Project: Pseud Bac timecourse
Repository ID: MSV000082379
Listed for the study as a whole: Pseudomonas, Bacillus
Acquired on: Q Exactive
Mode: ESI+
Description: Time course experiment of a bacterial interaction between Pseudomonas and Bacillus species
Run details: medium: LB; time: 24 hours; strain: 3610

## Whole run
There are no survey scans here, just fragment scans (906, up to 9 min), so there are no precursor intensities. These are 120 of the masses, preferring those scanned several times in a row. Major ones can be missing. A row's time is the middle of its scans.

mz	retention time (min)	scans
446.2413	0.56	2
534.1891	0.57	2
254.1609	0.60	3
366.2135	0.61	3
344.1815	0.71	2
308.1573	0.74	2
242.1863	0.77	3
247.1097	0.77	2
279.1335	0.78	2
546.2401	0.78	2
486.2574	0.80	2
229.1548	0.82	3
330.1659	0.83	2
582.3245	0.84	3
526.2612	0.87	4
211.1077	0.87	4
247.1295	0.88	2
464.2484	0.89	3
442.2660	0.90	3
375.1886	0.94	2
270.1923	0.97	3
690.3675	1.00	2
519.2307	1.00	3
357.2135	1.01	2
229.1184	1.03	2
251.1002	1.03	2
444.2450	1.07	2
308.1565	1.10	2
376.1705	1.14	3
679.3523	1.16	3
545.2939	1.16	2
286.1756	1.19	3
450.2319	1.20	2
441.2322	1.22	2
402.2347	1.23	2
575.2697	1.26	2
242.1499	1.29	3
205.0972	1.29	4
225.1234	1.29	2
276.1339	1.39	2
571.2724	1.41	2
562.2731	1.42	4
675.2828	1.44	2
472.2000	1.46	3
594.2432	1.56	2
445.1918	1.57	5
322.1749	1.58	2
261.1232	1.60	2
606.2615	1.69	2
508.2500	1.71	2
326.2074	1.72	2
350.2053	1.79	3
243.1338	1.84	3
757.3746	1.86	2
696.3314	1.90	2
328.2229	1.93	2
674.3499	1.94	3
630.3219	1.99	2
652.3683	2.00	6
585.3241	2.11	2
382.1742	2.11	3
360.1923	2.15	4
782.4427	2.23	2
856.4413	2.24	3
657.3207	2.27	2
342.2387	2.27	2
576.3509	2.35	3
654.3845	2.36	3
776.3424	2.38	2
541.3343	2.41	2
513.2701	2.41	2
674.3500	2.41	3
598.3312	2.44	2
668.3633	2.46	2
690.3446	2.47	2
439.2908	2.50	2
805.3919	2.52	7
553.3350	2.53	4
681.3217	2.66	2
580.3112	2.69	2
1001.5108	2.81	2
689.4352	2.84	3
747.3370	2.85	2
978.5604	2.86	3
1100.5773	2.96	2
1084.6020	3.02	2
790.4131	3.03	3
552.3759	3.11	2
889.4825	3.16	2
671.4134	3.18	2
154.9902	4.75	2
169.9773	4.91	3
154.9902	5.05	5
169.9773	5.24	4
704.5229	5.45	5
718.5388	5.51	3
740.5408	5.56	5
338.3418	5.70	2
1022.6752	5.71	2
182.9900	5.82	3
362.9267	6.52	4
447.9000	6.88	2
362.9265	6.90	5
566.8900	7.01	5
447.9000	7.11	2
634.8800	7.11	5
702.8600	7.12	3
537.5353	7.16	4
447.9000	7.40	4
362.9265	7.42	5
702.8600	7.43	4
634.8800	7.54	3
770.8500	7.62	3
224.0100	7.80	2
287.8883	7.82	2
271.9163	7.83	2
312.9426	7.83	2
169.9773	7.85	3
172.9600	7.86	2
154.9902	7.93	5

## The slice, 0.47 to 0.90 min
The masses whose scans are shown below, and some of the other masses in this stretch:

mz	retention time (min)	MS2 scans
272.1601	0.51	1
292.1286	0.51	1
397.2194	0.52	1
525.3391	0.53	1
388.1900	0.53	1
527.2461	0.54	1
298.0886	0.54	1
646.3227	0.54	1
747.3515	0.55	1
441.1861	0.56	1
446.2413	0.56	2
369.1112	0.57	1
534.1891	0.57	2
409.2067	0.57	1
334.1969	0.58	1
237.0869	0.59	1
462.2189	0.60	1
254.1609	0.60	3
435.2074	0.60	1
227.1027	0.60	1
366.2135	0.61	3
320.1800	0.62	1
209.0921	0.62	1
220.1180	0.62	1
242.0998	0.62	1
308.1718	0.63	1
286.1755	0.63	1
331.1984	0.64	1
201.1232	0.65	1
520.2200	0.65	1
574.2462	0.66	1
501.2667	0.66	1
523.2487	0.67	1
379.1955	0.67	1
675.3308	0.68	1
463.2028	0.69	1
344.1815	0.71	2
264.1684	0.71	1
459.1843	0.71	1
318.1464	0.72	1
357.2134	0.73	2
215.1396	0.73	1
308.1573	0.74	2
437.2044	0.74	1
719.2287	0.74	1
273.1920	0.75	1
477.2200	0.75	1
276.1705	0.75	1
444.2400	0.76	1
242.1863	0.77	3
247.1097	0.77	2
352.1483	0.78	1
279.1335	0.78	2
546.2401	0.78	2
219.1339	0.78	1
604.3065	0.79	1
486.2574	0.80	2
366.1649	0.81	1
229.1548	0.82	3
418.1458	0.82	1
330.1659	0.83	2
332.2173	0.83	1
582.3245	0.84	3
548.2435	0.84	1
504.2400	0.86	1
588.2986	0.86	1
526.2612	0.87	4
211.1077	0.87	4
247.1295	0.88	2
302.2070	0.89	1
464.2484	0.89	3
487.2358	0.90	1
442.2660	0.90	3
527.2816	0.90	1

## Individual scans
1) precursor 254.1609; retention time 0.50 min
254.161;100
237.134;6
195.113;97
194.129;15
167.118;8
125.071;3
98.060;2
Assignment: [M+H]+ of C11H19N5O2; a weak lead is Verpacamide A, NC(N)=NCCCC1NC(=O)C2CCCN2C1=O or something close to it. Likely class: Carboxylic acids and derivatives.
Annotated peaks:
  m/z 167.118 C9H15N2O+ loss of C2H5N3O
  m/z 194.129 C10H16N3O+ loss of CH4N2O
  m/z 195.113 C10H15N2O2+ loss of CH5N3
  m/z 237.134 C11H17N4O2+ loss of NH3
  m/z 254.161 precursor

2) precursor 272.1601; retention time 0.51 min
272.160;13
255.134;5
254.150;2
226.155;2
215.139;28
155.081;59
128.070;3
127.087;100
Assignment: [M+H]+ of C12H21N3O4; a weak lead is Gly-Pro-Val, CC(C)C(NC(=O)C1CCCN1C(=O)CN)C(=O)O or something close to it. Likely class: Polypeptides.
Annotated peaks:
  m/z 127.087 C6H11N2O+
  m/z 155.081 C7H11N2O2+
  m/z 215.139 C10H19N2O3+ loss of C2H3NO
  m/z 255.134 C12H19N2O4+ loss of NH3
  m/z 272.160 precursor

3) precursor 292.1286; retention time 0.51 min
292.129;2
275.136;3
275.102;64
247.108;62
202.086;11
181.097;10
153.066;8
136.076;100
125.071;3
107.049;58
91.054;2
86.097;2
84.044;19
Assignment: Composition C14H18N3O4+; not identified further. Likely class: Carboxylic acids and derivatives.
Candidates for C14H17N3O4 [M+H]+, with the chance of each:
  NC(=O)CCC1NC(=O)C(Cc2ccc(O)cc2)NC1=O (in silico): 0.12
  not listed: 0.88
Annotated peaks:
  m/z 84.044 C4H6NO+
  m/z 107.049 C7H7O+
  m/z 136.076 C8H10NO+
  m/z 153.066 C7H9N2O2+
  m/z 181.097 C9H13N2O2+
  m/z 202.086 C12H12NO2+ loss of C2H6N2O2
  m/z 247.108 C13H15N2O3+ loss of CH3NO
  m/z 275.102 C14H15N2O4+ loss of NH3
  m/z 292.129 precursor

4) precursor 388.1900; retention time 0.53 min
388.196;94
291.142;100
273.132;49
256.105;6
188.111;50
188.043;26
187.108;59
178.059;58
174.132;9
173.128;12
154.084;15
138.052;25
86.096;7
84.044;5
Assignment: Candidate ion formulas, none certain: C17H30N3O5S+ 0.10. Low-mass fragments fit 173.128 C8H17N2O2+, 86.096 C5H12N+.

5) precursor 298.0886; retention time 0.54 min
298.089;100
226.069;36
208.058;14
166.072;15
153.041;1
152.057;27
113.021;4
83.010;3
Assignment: C11H17NNaO7+; most likely C11H17NO7 as [M+Na]+. No structure assigned. A better scan would help confirm this.
Candidates for C11H17NO7 [M+Na]+, with the chance of each:
  CC(O)=NC1C2OCC(O2)C(O)C1OC(C)C(=O)O: 0.39
  CC(=O)NC1C2COC(O2)C(O)C1OC(C)C(=O)O: 0.04
  not listed: 0.57
Annotated peaks:
  m/z 83.010 C2H4NaO2+
  m/z 113.021 C3H6NaO3+
  m/z 208.058 C8H11NNaO4+ loss of C3H6O3
  m/z 226.069 C8H13NNaO5+ loss of C3H4O2
  m/z 298.089 precursor

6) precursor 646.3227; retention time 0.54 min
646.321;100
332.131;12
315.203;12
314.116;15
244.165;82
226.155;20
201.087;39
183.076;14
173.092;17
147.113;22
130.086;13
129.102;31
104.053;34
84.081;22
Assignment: [M+H]+ of C27H47N7O9S; probably CSCCC(NC(=O)C(C)NC(=O)C(N)CCC(=O)O)C(=O)NC(C)C(=O)N1CCCC1C(=O)NC(CCCCN)C(=O)O or a near isomer. Likely class: Polypeptides.
Annotated peaks:
  m/z 84.081 C5H10N+
  m/z 104.053 C4H10NS+
  m/z 129.102 C6H13N2O+
  m/z 130.086 C6H12NO2+
  m/z 147.113 C6H15N2O2+
  m/z 173.092 C7H13N2O3+
  m/z 183.076 C8H11N2O3+
  m/z 201.087 C8H13N2O4+
  m/z 226.155 C11H20N3O2+
  m/z 244.165 C11H22N3O3+
  m/z 315.203 C14H27N4O4+
  m/z 646.321 precursor

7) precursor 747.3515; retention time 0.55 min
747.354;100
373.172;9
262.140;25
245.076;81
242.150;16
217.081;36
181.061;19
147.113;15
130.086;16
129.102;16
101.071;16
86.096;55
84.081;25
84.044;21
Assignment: Tentative composition C30H51N8O14+. This ion alone may not settle the call.
Annotated peaks:
  m/z 84.044 C4H6NO+
  m/z 84.081 C5H10N+
  m/z 86.096 C5H12N+
  m/z 101.071 C4H9N2O+
  m/z 129.102 C6H13N2O+
  m/z 130.086 C6H12NO2+
  m/z 147.113 C6H15N2O2+
  m/z 181.061 C8H9N2O3+
  m/z 217.081 C8H13N2O5+
  m/z 242.150 C11H20N3O3+
  m/z 245.076 C9H13N2O6+
  m/z 262.140 C10H20N3O5+
  m/z 747.354 precursor

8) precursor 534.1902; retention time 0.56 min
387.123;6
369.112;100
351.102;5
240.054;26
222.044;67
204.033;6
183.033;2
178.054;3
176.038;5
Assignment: Candidate ion formulas, none certain: C25H32N3O8S+ 0.19.

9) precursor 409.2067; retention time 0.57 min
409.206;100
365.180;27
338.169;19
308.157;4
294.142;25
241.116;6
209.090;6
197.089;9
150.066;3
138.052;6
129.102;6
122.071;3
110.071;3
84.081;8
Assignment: C17H30N4NaO6+; most likely C17H30N4O6 as [M+Na]+. No structure assigned.
Candidates for C17H30N4O6 [M+Na]+, with the chance of each:
  CC(NC(=O)C1CCCN1C(=O)C(NC(=O)C(N)C(C)O)C(C)C)C(=O)O (in silico): 0.12
  CC(C)C(NC(=O)C(N)C(C)O)C(=O)N1CCCC1C(=O)N(C)CC(=O)O: 0.06
  not listed: 0.82
Annotated peaks:
  m/z 84.081 C5H10N+
  m/z 110.071 C5H8N3+
  m/z 122.071 C6H8N3+
  m/z 129.102 C6H13N2O+
  m/z 138.052 C5H9NNaO2+
  m/z 150.066 C7H8N3O+
  m/z 197.089 C7H14N2NaO3+
  m/z 209.090 C8H14N2NaO3+
  m/z 241.116 C9H18N2NaO4+
  m/z 294.142 C12H21N3NaO4+
  m/z 308.157 C13H23N3NaO4+
  m/z 338.169 C14H25N3NaO5+ loss of C3H5NO
  m/z 365.180 C15H26N4NaO5+ loss of C2H4O
  m/z 409.206 precursor

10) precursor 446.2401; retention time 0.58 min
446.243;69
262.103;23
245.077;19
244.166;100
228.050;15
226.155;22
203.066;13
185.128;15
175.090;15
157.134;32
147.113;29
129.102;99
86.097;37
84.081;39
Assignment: Low-mass fragments fit 157.134 C8H17N2O+, 147.113 C6H15N2O2+, 129.102 C6H13N2O+, 86.097 C5H12N+, 84.081 C5H10N+. Commonly read as 86.097 (leucine or isoleucine immonium), 84.081 (lysine or pipecolate immonium), though other structures fit.

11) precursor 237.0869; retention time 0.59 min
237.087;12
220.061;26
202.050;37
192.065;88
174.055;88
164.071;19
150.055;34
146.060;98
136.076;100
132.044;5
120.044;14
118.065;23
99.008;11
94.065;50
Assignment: [M+H]+, C11H12N2O4, c1(C(=O)CC(N)C(=O)O)ccccc1NC=O, Formylkynurenine [level 2]. Class: Organooxygen compounds.
Annotated peaks:
  m/z 94.065 C6H8N+
  m/z 99.008 C4H3O3+
  m/z 118.065 C8H8N+
  m/z 120.044 C7H6NO+ (*c1ccccc1NC=O)
  m/z 132.044 C8H6NO+
  m/z 136.076 C8H10NO+
  m/z 146.060 C9H8NO+ loss of C2H5NO3
  m/z 150.055 C8H8NO2+ (*C(=O)c1ccccc1NC=O)
  m/z 164.071 C9H10NO2+ (*CC(=O)c1ccccc1NC=O)
  m/z 174.055 C10H8NO2+ loss of CH5NO2
  m/z 192.065 C10H10NO3+ loss of CH3NO
  m/z 202.050 C11H8NO3+ loss of H2O + NH3
  m/z 220.061 C11H10NO4+ loss of NH3
  m/z 237.087 precursor

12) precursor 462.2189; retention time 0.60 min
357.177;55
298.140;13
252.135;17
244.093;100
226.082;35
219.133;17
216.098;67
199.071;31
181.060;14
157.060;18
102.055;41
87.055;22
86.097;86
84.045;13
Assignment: C18H32N5O9+; most likely C18H31N5O9 as [M+H]+. No structure assigned.
Annotated peaks:
  m/z 84.045 C4H6NO+
  m/z 86.097 C5H12N+
  m/z 87.055 C3H7N2O+
  m/z 102.055 C4H8NO2+
  m/z 157.060 C6H9N2O3+
  m/z 181.060 C8H9N2O3+
  m/z 199.071 C8H11N2O4+
  m/z 216.098 C8H14N3O4+
  m/z 226.082 C9H12N3O4+
  m/z 244.093 C9H14N3O5+
  m/z 252.135 C12H18N3O3+
  m/z 298.140 C13H20N3O5+
  m/z 357.177 C15H25N4O6+

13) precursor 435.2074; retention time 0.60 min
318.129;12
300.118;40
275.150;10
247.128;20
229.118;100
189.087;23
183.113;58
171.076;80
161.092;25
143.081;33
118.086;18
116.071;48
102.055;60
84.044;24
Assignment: C17H31N4O9+; most likely C17H30N4O9 as [M+H]+. No structure assigned. Likely class: Polypeptides.
Candidates for C17H30N4O9 [M+H]+, with the chance of each:
  CC(C)C(NC(=O)C(CCC(=O)O)NC(=O)C(NC(=O)C(N)CO)C(C)O)C(=O)O (in silico): 0.13
  not listed: 0.87
Annotated peaks:
  m/z 84.044 C4H6NO+
  m/z 102.055 C4H8NO2+
  m/z 116.071 C5H10NO2+
  m/z 118.086 C5H12NO2+
  m/z 143.081 C6H11N2O2+
  m/z 161.092 C6H13N2O3+
  m/z 171.076 C7H11N2O3+
  m/z 183.113 C9H15N2O2+
  m/z 189.087 C7H13N2O4+
  m/z 229.118 C10H17N2O4+
  m/z 247.128 C10H19N2O5+
  m/z 300.118 C12H18N3O6+
  m/z 318.129 C12H20N3O7+

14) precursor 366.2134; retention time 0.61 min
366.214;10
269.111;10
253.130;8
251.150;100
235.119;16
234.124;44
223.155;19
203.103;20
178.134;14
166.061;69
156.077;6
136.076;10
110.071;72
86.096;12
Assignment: [M+H]+ of C17H27N5O4; a weak lead is CC(C)CC(N)C(=O)NC(Cc1cnc[nH]1)C(=O)N1CCCC1C(=O)O or something close to it.
Candidates for C17H27N5O4 [M+H]+, with the chance of each:
  CC(C)CC(N)C(=O)NC(Cc1cnc[nH]1)C(=O)N1CCCC1C(=O)O: 0.39
  CCC(C)C(N)C(=O)NC(Cc1cnc[nH]1)C(=O)N1CCCC1C(=O)O: 0.17
  not listed: 0.44
Annotated peaks:
  m/z 86.096 C5H12N+
  m/z 110.071 C5H8N3+
  m/z 136.076 C8H10NO+
  m/z 156.077 C6H10N3O2+
  m/z 166.061 C7H8N3O2+
  m/z 178.134 C10H16N3+
  m/z 203.103 C8H15N2O4+
  m/z 223.155 C11H19N4O+
  m/z 234.124 C12H16N3O2+
  m/z 235.119 C11H15N4O2+
  m/z 251.150 C12H19N4O2+
  m/z 253.130 C11H17N4O3+
  m/z 366.214 precursor

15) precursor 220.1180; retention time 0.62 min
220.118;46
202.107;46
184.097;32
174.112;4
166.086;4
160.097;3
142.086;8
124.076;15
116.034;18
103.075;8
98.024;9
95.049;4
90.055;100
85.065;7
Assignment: Putatively pantothenic acid (C9H17NO5, [M+H]+): CC(C)(CO)C(O)C(=O)NCCC(=O)O.
Annotated peaks:
  m/z 85.065 C5H9O+
  m/z 90.055 C3H8NO2+
  m/z 95.049 C6H7O+
  m/z 98.024 C4H4NO2+
  m/z 103.075 C5H11O2+ (*C(O)C(C)(C)CO)
  m/z 116.034 C4H6NO3+ (*C(=O)NCCC(=O)O)
  m/z 124.076 C7H10NO+
  m/z 142.086 C7H12NO2+ loss of C2H6O3
  m/z 160.097 C7H14NO3+ (*CNC(=O)C(O)C(C)(C)CO)
  m/z 166.086 C9H12NO2+ loss of 3 H2O
  m/z 174.112 C8H16NO3+ loss of CH2O2
  m/z 184.097 C9H14NO3+ loss of 2 H2O
  m/z 202.107 C9H16NO4+ loss of H2O
  m/z 220.118 precursor

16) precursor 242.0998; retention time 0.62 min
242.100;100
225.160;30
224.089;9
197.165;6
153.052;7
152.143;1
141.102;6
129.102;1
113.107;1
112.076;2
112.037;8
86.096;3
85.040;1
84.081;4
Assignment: Appears at about the same time as scan 15, and the two masses fit one molecule, C9H17NO5, as [M+H]+ there and [M+Na]+ here. The ion is then C9H17NNaO5+.

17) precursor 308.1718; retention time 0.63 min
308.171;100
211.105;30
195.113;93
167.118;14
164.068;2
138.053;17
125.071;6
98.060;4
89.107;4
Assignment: C14H22N5O3+; most likely C14H21N5O3 as [M+H]+. No structure assigned. A better scan would help confirm this.
Annotated peaks:
  m/z 98.060 C5H8NO+
  m/z 125.071 C6H9N2O+
  m/z 167.118 C9H15N2O+
  m/z 195.113 C10H15N2O2+
  m/z 211.105 C8H13N5O2+•
  m/z 308.171 precursor

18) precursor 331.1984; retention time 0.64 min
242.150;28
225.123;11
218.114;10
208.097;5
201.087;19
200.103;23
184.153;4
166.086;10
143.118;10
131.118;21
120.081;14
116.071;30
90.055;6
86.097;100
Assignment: C14H27N4O5+; most likely C14H26N4O5 as [M+H]+. No structure assigned.
Candidates for C14H26N4O5 [M+H]+, with the chance of each:
  Leu-Gln-Ala, CC(C)CC(N)C(=O)NC(CCC(N)=O)C(=O)NC(C)C(=O)O: 0.16
  Ile-Gln-Ala, CCC(C)C(N)C(=O)NC(CCC(N)=O)C(=O)NC(C)C(=O)O: 0.13
  not listed: 0.71
Annotated peaks:
  m/z 86.097 C5H12N+
  m/z 90.055 C3H8NO2+
  m/z 116.071 C5H10NO2+
  m/z 120.081 C8H10N+
  m/z 131.118 C6H15N2O+
  m/z 143.118 C7H15N2O+
  m/z 166.086 C9H12NO2+
  m/z 200.103 C8H14N3O3+
  m/z 201.087 C8H13N2O4+
  m/z 208.097 C11H14NO3+
  m/z 218.114 C8H16N3O4+
  m/z 225.123 C11H17N2O3+
  m/z 242.150 C11H20N3O3+ loss of C3H7NO2

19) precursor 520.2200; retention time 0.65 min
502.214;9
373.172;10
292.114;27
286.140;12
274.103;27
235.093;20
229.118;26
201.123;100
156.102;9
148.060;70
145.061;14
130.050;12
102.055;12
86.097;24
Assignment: Low-mass fragments fit 156.102 C8H14NO2+, 148.060 C5H10NO4+, 145.061 C5H9N2O3+, 130.050 C5H8NO3+, 102.055 C4H8NO2+, 86.097 C5H12N+. Commonly read as 86.097 (leucine or isoleucine immonium), though other structures fit.

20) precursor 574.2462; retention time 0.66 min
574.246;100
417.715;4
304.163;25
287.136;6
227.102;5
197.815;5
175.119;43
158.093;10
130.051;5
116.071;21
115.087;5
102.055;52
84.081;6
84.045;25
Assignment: Low-mass fragments fit 158.093 C6H12N3O2+, 116.071 C5H10NO2+, 115.087 C5H11N2O+, 102.055 C4H8NO2+, 84.081 C5H10N+, 84.045 C4H6NO+. Commonly read as 84.045 (glutamate or glutamine fragment), though other structures fit.

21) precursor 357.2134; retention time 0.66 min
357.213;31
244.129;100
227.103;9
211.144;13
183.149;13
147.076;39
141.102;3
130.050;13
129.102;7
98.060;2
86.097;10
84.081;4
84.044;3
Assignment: [M+H]+ of C16H28N4O5; a weak lead is Ile-Pro-Gln, CCC(C)C(N)C(=O)N1CCCC1C(=O)NC(CCC(N)=O)C(=O)O or something close to it.
Candidates for C16H28N4O5 [M+H]+, with the chance of each:
  Ile-Pro-Gln, CCC(C)C(N)C(=O)N1CCCC1C(=O)NC(CCC(N)=O)C(=O)O: 0.38
  Leu-Pro-Gln, CC(C)CC(N)C(=O)N1CCCC1C(=O)NC(CCC(N)=O)C(=O)O: 0.20
  not listed: 0.42
Annotated peaks:
  m/z 86.097 C5H12N+
  m/z 129.102 C6H13N2O+
  m/z 130.050 C5H8NO3+
  m/z 147.076 C5H11N2O3+
  m/z 183.149 C10H19N2O+
  m/z 211.144 C11H19N2O2+
  m/z 227.103 C10H15N2O4+
  m/z 244.129 C10H18N3O4+
  m/z 357.213 precursor

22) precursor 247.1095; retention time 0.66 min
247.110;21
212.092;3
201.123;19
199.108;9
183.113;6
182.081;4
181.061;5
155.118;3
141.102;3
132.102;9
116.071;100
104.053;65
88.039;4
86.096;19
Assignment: Low-mass fragments fit 132.102 C6H14NO2+, 116.071 C5H10NO2+, 86.096 C5H12N+. Commonly read as 86.096 (leucine or isoleucine immonium), though other structures fit.

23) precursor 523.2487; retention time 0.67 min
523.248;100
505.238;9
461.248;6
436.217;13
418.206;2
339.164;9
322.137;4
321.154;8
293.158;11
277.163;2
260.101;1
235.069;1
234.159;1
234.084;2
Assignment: C21H36N6NaO8+; most likely C21H36N6O8 as [M+Na]+. No structure assigned. Likely class: Polypeptides.
Annotated peaks:
  m/z 234.084 C9H13N3NaO3+
  m/z 260.101 C11H15N3NaO3+
  m/z 293.158 C12H22N4NaO3+
  m/z 339.164 C13H24N4NaO5+
  m/z 418.206 C18H29N5NaO5+
  m/z 436.217 C18H31N5NaO6+ loss of C3H5NO2
  m/z 461.248 C20H34N6NaO5+ loss of CH2O3
  m/z 505.238 C21H34N6NaO7+ loss of H2O
  m/z 523.248 precursor

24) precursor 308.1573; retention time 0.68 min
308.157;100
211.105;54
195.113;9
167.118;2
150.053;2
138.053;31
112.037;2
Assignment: C13H23N3NaO4+; most likely C13H23N3O4 as [M+Na]+. No structure assigned.
Candidates for C13H23N3O4 [M+Na]+, with the chance of each:
  Ala-Val-Pro, CC(N)C(=O)NC(C(=O)N1CCCC1C(=O)O)C(C)C: 0.49
  not listed: 0.51
Annotated peaks:
  m/z 112.037 C3H7NNaO2+
  m/z 138.053 C5H9NNaO2+
  m/z 195.113 C10H15N2O2+
  m/z 211.105 C8H16N2NaO3+ loss of C5H7NO
  m/z 308.157 precursor

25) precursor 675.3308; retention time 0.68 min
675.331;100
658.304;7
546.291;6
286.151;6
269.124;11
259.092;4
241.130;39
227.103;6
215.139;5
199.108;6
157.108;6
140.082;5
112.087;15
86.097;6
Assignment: C27H47N8O12+; most likely C27H46N8O12 as [M+H]+. No structure assigned. Likely class: Polypeptides.
Candidates for C27H46N8O12 [M+H]+, with the chance of each:
  CCC(C)C(NC(=O)C(CCC(=O)O)NC(=O)C(N)CCCNC(=N)N)C(=O)NC(CCC(=O)O)C(=O)NC(CCC(=O)O)C(=O)O (in silico): 0.09
  CC(C)CC(NC(=O)C(CCC(=O)O)NC(=O)C(N)CCCN=C(N)N)C(=O)NC(CCC(=O)O)C(=O)NC(CCC(=O)O)C(=O)O: 0.08
  not listed: 0.83
Annotated peaks:
  m/z 86.097 C5H12N+
  m/z 112.087 C5H10N3+
  m/z 140.082 C6H10N3O+
  m/z 157.108 C6H13N4O+
  m/z 199.108 C9H15N2O3+
  m/z 215.139 C10H19N2O3+
  m/z 227.103 C10H15N2O4+
  m/z 241.130 C10H17N4O3+
  m/z 259.092 C10H15N2O6+
  m/z 269.124 C11H17N4O4+
  m/z 286.151 C11H20N5O4+
  m/z 658.304 C27H44N7O12+ loss of NH3
  m/z 675.331 precursor

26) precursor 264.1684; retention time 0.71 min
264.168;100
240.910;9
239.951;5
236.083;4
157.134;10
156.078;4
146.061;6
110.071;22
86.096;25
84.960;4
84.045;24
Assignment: Composition C12H23N3NaO2+; not identified further. This ion alone may not settle the call.
Annotated peaks:
  m/z 84.045 C4H6NO+
  m/z 86.096 C5H12N+
  m/z 110.071 C5H8N3+
  m/z 157.134 C8H17N2O+
  m/z 264.168 precursor

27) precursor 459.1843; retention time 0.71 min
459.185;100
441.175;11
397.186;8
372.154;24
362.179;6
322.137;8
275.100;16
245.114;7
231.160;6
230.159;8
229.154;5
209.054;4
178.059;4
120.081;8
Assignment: C20H28N4NaO7+; most likely C20H28N4O7 as [M+Na]+. No structure assigned. Likely class: Polypeptides.
Annotated peaks:
  m/z 120.081 C8H10N+
  m/z 178.059 C6H9N3NaO2+
  m/z 209.054 C7H10N2NaO4+
  m/z 229.154 C11H21N2O3+
  m/z 245.114 C10H17N2O5+
  m/z 275.100 C12H16N2NaO4+
  m/z 322.137 C13H21N3NaO5+
  m/z 362.179 C14H26N4O7+•
  m/z 372.154 C17H23N3NaO5+ loss of C3H5NO2
  m/z 397.186 C19H26N4NaO4+ loss of CH2O3
  m/z 441.175 C20H26N4NaO6+ loss of H2O
  m/z 459.185 precursor

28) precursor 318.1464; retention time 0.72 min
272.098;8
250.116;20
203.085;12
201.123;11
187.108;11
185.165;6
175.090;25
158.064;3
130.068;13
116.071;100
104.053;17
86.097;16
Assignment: Low-mass fragments fit 116.071 C5H10NO2+, 86.097 C5H12N+. Commonly read as 86.097 (leucine or isoleucine immonium), though other structures fit.

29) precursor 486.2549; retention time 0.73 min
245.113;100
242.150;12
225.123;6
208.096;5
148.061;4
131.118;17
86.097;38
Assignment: Tentative composition C21H36N5O8+.
Annotated peaks:
  m/z 86.097 C5H12N+
  m/z 131.118 C6H15N2O+
  m/z 208.096 C11H14NO3+
  m/z 225.123 C11H17N2O3+
  m/z 242.150 C11H20N3O3+
  m/z 245.113 C10H17N2O5+

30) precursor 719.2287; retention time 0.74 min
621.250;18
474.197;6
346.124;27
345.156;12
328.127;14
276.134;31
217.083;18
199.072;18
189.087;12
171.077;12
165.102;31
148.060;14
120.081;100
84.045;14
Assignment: [M+H]+ of C27H39N6O15P; a weak lead is NC(=O)CCC(NC(=O)C(N)Cc1ccccc1)C(=O)NC(COP(=O)(O)O)C(=O)NC(CCC(=O)O)C(=O)NC(CCC(=O)O)C(=O)O or something close to it. Likely class: Polypeptides.
Candidates for C27H39N6O15P [M+H]+, with the chance of each:
  NC(=O)CCC(NC(=O)C(N)Cc1ccccc1)C(=O)NC(COP(=O)(O)O)C(=O)NC(CCC(=O)O)C(=O)NC(CCC(=O)O)C(=O)O: 0.26
  not listed: 0.74
Annotated peaks:
  m/z 84.045 C4H6NO+
  m/z 120.081 C8H10N+
  m/z 148.060 C5H10NO4+
  m/z 165.102 C9H13N2O+
  m/z 171.077 C7H11N2O3+
  m/z 189.087 C7H13N2O4+
  m/z 276.134 C14H18N3O3+
  m/z 328.127 C10H23N3O7P+
  m/z 346.124 C13H20N3O8+
  m/z 621.250 C27H37N6O11+ loss of H3PO4

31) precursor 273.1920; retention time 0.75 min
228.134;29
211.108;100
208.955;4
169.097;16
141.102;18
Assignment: Candidate ion formulas, none certain: C12H25N4O3+ 0.12. Mass differences fit C2H7N to 228.134. Low-mass fragments fit 169.097 C8H13N2O2+, 141.102 C7H13N2O+.

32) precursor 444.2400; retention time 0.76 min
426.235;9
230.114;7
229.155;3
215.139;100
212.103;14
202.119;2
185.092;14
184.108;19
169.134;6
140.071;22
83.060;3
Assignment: Low-mass fragments fit 169.134 C9H17N2O+, 140.071 C7H10NO2+.

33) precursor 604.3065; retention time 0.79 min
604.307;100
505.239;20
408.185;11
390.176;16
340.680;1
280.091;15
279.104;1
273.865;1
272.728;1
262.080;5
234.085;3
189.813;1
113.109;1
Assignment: C26H43N7NaO8+; most likely C26H43N7O8 as [M+Na]+. No structure assigned. Likely class: Polypeptides.
Candidates for C26H43N7O8 [M+Na]+, with the chance of each:
  CC(C)C(NC(=O)C1CCCN1C(=O)C(CCCCN)NC(=O)C(CCC(N)=O)NC(=O)C1CCC(=O)N1)C(=O)O (in silico): 0.14
  not listed: 0.86
Annotated peaks:
  m/z 234.085 C9H13N3NaO3+
  m/z 262.080 C10H13N3NaO4+
  m/z 280.091 C10H15N3NaO5+
  m/z 604.307 precursor

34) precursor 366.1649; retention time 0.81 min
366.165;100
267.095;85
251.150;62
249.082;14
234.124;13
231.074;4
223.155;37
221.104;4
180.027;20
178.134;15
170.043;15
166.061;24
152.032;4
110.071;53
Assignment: C15H25N3NaO6+; most likely C15H25N3O6 as [M+Na]+. No structure assigned.
Candidates for C15H25N3O6 [M+Na]+, with the chance of each:
  Pro-Glu-Val, CC(C)C(NC(=O)C(CCC(=O)O)NC(=O)C1CCCN1)C(=O)O: 0.49
  not listed: 0.51
Annotated peaks:
  m/z 110.071 C5H8N3+
  m/z 152.032 C5H7NNaO3+
  m/z 166.061 C7H8N3O2+
  m/z 170.043 C5H9NNaO4+
  m/z 178.134 C10H16N3+
  m/z 180.027 C6H7NNaO4+
  m/z 231.074 C10H12N2NaO3+
  m/z 234.124 C12H16N3O2+
  m/z 267.095 C10H16N2NaO5+ loss of C5H9NO
  m/z 366.165 precursor

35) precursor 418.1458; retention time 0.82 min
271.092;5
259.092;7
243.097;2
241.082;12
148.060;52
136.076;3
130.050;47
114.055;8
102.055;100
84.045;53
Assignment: C16H24N3O10+; most likely C16H23N3O10 as [M+H]+. No structure assigned.
Annotated peaks:
  m/z 84.045 C4H6NO+
  m/z 102.055 C4H8NO2+
  m/z 114.055 C5H8NO2+
  m/z 130.050 C5H8NO3+
  m/z 148.060 C5H10NO4+
  m/z 241.082 C10H13N2O5+
  m/z 259.092 C10H15N2O6+
  m/z 271.092 C11H15N2O6+

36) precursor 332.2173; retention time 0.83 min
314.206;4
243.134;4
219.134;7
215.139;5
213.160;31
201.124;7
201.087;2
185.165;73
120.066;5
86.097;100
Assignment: [M+H]+ of C15H29N3O5; a weak lead is Leu-Val-Thr, CC(C)CC(N)C(=O)NC(C(=O)NC(C(=O)O)C(C)O)C(C)C or something close to it.
Candidates for C15H29N3O5 [M+H]+, with the chance of each:
  Leu-Val-Thr, CC(C)CC(N)C(=O)NC(C(=O)NC(C(=O)O)C(C)O)C(C)C: 0.09
  Val-Leu-Thr, CC(C)CC(NC(=O)C(N)C(C)C)C(=O)NC(C(=O)O)C(C)O: 0.05
  Ile-Val-Thr, CCC(C)C(N)C(=O)NC(C(=O)NC(C(=O)O)C(C)O)C(C)C: 0.04
  not listed: 0.82
Annotated peaks:
  m/z 86.097 C5H12N+
  m/z 120.066 C4H10NO3+
  m/z 185.165 C10H21N2O+
  m/z 201.124 C9H17N2O3+
  m/z 213.160 C11H21N2O2+
  m/z 215.139 C10H19N2O3+
  m/z 219.134 C9H19N2O4+

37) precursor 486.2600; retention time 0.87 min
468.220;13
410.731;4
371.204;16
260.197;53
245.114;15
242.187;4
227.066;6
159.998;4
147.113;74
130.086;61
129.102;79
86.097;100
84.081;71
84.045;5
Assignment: Candidate ion formulas, none certain: C26H36N3O6+ 0.54. If right, neutral C26H35N3O6, [M+H]+. If C26H36N3O6+: peaks explained: 260.197 C12H26N3O3+, 245.114 C10H17N2O5+, 227.066 C9H11N2O5+, 147.113 C6H15N2O2+, 130.086 C6H12NO2+, 129.102 C6H13N2O+, 86.097 C5H12N+, 84.081 C5H10N+, 84.045 C4H6NO+.

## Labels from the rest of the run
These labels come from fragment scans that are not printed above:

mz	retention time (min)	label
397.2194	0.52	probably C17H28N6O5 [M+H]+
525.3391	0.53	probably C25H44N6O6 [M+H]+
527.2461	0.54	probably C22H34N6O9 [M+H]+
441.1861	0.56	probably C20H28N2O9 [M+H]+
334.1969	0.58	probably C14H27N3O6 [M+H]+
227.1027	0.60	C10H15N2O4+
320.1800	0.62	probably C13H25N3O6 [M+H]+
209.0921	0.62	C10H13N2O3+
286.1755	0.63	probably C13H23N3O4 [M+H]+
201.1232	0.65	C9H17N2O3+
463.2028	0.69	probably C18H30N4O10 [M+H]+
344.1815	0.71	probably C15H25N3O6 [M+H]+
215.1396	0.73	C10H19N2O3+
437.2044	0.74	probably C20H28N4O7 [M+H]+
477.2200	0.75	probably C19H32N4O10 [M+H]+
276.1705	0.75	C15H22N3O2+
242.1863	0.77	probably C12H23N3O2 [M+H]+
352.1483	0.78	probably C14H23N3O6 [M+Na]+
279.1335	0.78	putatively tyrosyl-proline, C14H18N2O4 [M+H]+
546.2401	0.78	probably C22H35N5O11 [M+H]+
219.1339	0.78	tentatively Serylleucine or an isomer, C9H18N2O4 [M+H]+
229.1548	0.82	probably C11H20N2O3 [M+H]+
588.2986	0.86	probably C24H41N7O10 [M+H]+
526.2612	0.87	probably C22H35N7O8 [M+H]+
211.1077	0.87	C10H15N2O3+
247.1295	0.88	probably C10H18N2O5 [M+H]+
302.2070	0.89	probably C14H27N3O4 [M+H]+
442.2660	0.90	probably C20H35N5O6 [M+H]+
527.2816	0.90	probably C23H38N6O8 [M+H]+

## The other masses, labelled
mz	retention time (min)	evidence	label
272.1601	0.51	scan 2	tentatively Gly-Pro-Val or an isomer, C12H21N3O4 [M+H]+
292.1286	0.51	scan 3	C14H18N3O4+
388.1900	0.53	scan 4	unknown
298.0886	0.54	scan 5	probably C11H17NO7 [M+Na]+
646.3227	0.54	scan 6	likely CSCCC(NC(=O)C(C)NC(=O)C(N)CCC(=O)O)C(=O)NC(C)C(=O)N1CCCC1C(=O)NC(CCCCN)C(=O)O or an isomer, C27H47N7O9S [M+H]+
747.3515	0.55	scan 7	tentatively C30H51N8O14+
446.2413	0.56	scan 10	unknown
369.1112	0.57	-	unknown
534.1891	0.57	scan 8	unknown
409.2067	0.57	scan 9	probably C17H30N4O6 [M+Na]+
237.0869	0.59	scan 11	putatively Formylkynurenine, C11H12N2O4 [M+H]+
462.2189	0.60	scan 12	probably C18H31N5O9 [M+H]+
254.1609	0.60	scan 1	tentatively Verpacamide A or an isomer, C11H19N5O2 [M+H]+
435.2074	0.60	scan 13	probably C17H30N4O9 [M+H]+
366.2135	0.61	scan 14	tentatively CC(C)CC(N)C(=O)NC(Cc1cnc[nH]1)C(=O)N1CCCC1C(=O)O or an isomer, C17H27N5O4 [M+H]+
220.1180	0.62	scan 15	putatively pantothenic acid, C9H17NO5 [M+H]+
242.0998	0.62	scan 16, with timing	probably [M+Na]+ of the molecule that gives 220.1180 (putatively pantothenic acid)
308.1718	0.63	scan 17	probably C14H21N5O3 [M+H]+
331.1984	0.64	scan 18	probably C14H26N4O5 [M+H]+
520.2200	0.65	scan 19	unknown
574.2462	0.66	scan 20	unknown
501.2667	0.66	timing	probably [M+H]+ of the molecule that gives 523.2487 (C21H36N6O8)
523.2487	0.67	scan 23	probably C21H36N6O8 [M+Na]+
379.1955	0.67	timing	probably [M+Na]+ of the molecule that gives 357.2134 (tentatively Ile-Pro-Gln or an isomer)
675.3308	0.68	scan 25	probably C27H46N8O12 [M+H]+
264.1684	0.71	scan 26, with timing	probably [M+Na]+ of the molecule that gives 242.1863 (C12H23N3O2)
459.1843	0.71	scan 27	probably C20H28N4O7 [M+Na]+
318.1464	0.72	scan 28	unknown
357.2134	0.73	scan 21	tentatively Ile-Pro-Gln or an isomer, C16H28N4O5 [M+H]+
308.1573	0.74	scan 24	probably C13H23N3O4 [M+Na]+
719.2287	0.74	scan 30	tentatively NC(=O)CCC(NC(=O)C(N)Cc1ccccc1)C(=O)NC(COP(=O)(O)O)C(=O)NC(CCC(=O)O)C(=O)NC(CCC(=O)O)C(=O)O or an isomer, C27H39N6O15P [M+H]+
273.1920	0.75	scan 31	unknown
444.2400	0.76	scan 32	unknown
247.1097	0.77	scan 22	unknown
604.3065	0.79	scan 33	probably C26H43N7O8 [M+Na]+
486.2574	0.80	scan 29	tentatively C21H36N5O8+
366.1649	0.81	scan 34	probably C15H25N3O6 [M+Na]+
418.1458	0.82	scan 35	probably C16H23N3O10 [M+H]+
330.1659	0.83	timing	probably [M+H]+ of the molecule that gives 352.1483 (C14H23N3O6)
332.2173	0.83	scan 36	tentatively Leu-Val-Thr or an isomer, C15H29N3O5 [M+H]+
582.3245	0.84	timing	probably [M+H]+ of the molecule that gives 604.3065 (C26H43N7O8)
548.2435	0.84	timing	probably [M+Na]+ of the molecule that gives 526.2612 (C22H35N7O8)
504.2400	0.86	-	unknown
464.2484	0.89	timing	probably [M+Na]+ of the molecule that gives 442.2660 (C20H35N5O6)
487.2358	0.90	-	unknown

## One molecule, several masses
- At 0.62 min, 2 masses probably come from one molecule, putatively pantothenic acid (C9H17NO5): 220.1180 [M+H]+ and 242.0998 [M+Na]+.
- At 0.67 min, 2 masses probably come from one molecule, C21H36N6O8: 523.2487 [M+Na]+ and 501.2667 [M+H]+.
- At 0.73 min, 2 masses probably come from one molecule, tentatively Ile-Pro-Gln or an isomer (C16H28N4O5): 357.2134 [M+H]+ and 379.1955 [M+Na]+.
- At 0.77 min, 2 masses probably come from one molecule, C12H23N3O2: 242.1863 [M+H]+ and 264.1684 [M+Na]+.
- At 0.78 min, 2 masses probably come from one molecule, C14H23N3O6: 352.1483 [M+Na]+ and 330.1659 [M+H]+.
- At 0.79 min, 2 masses probably come from one molecule, C26H43N7O8: 604.3065 [M+Na]+ and 582.3245 [M+H]+.
- At 0.87 min, 2 masses probably come from one molecule, C22H35N7O8: 526.2612 [M+H]+ and 548.2435 [M+Na]+.
- At 0.90 min, 2 masses probably come from one molecule, C20H35N5O6: 442.2660 [M+H]+ and 464.2484 [M+Na]+.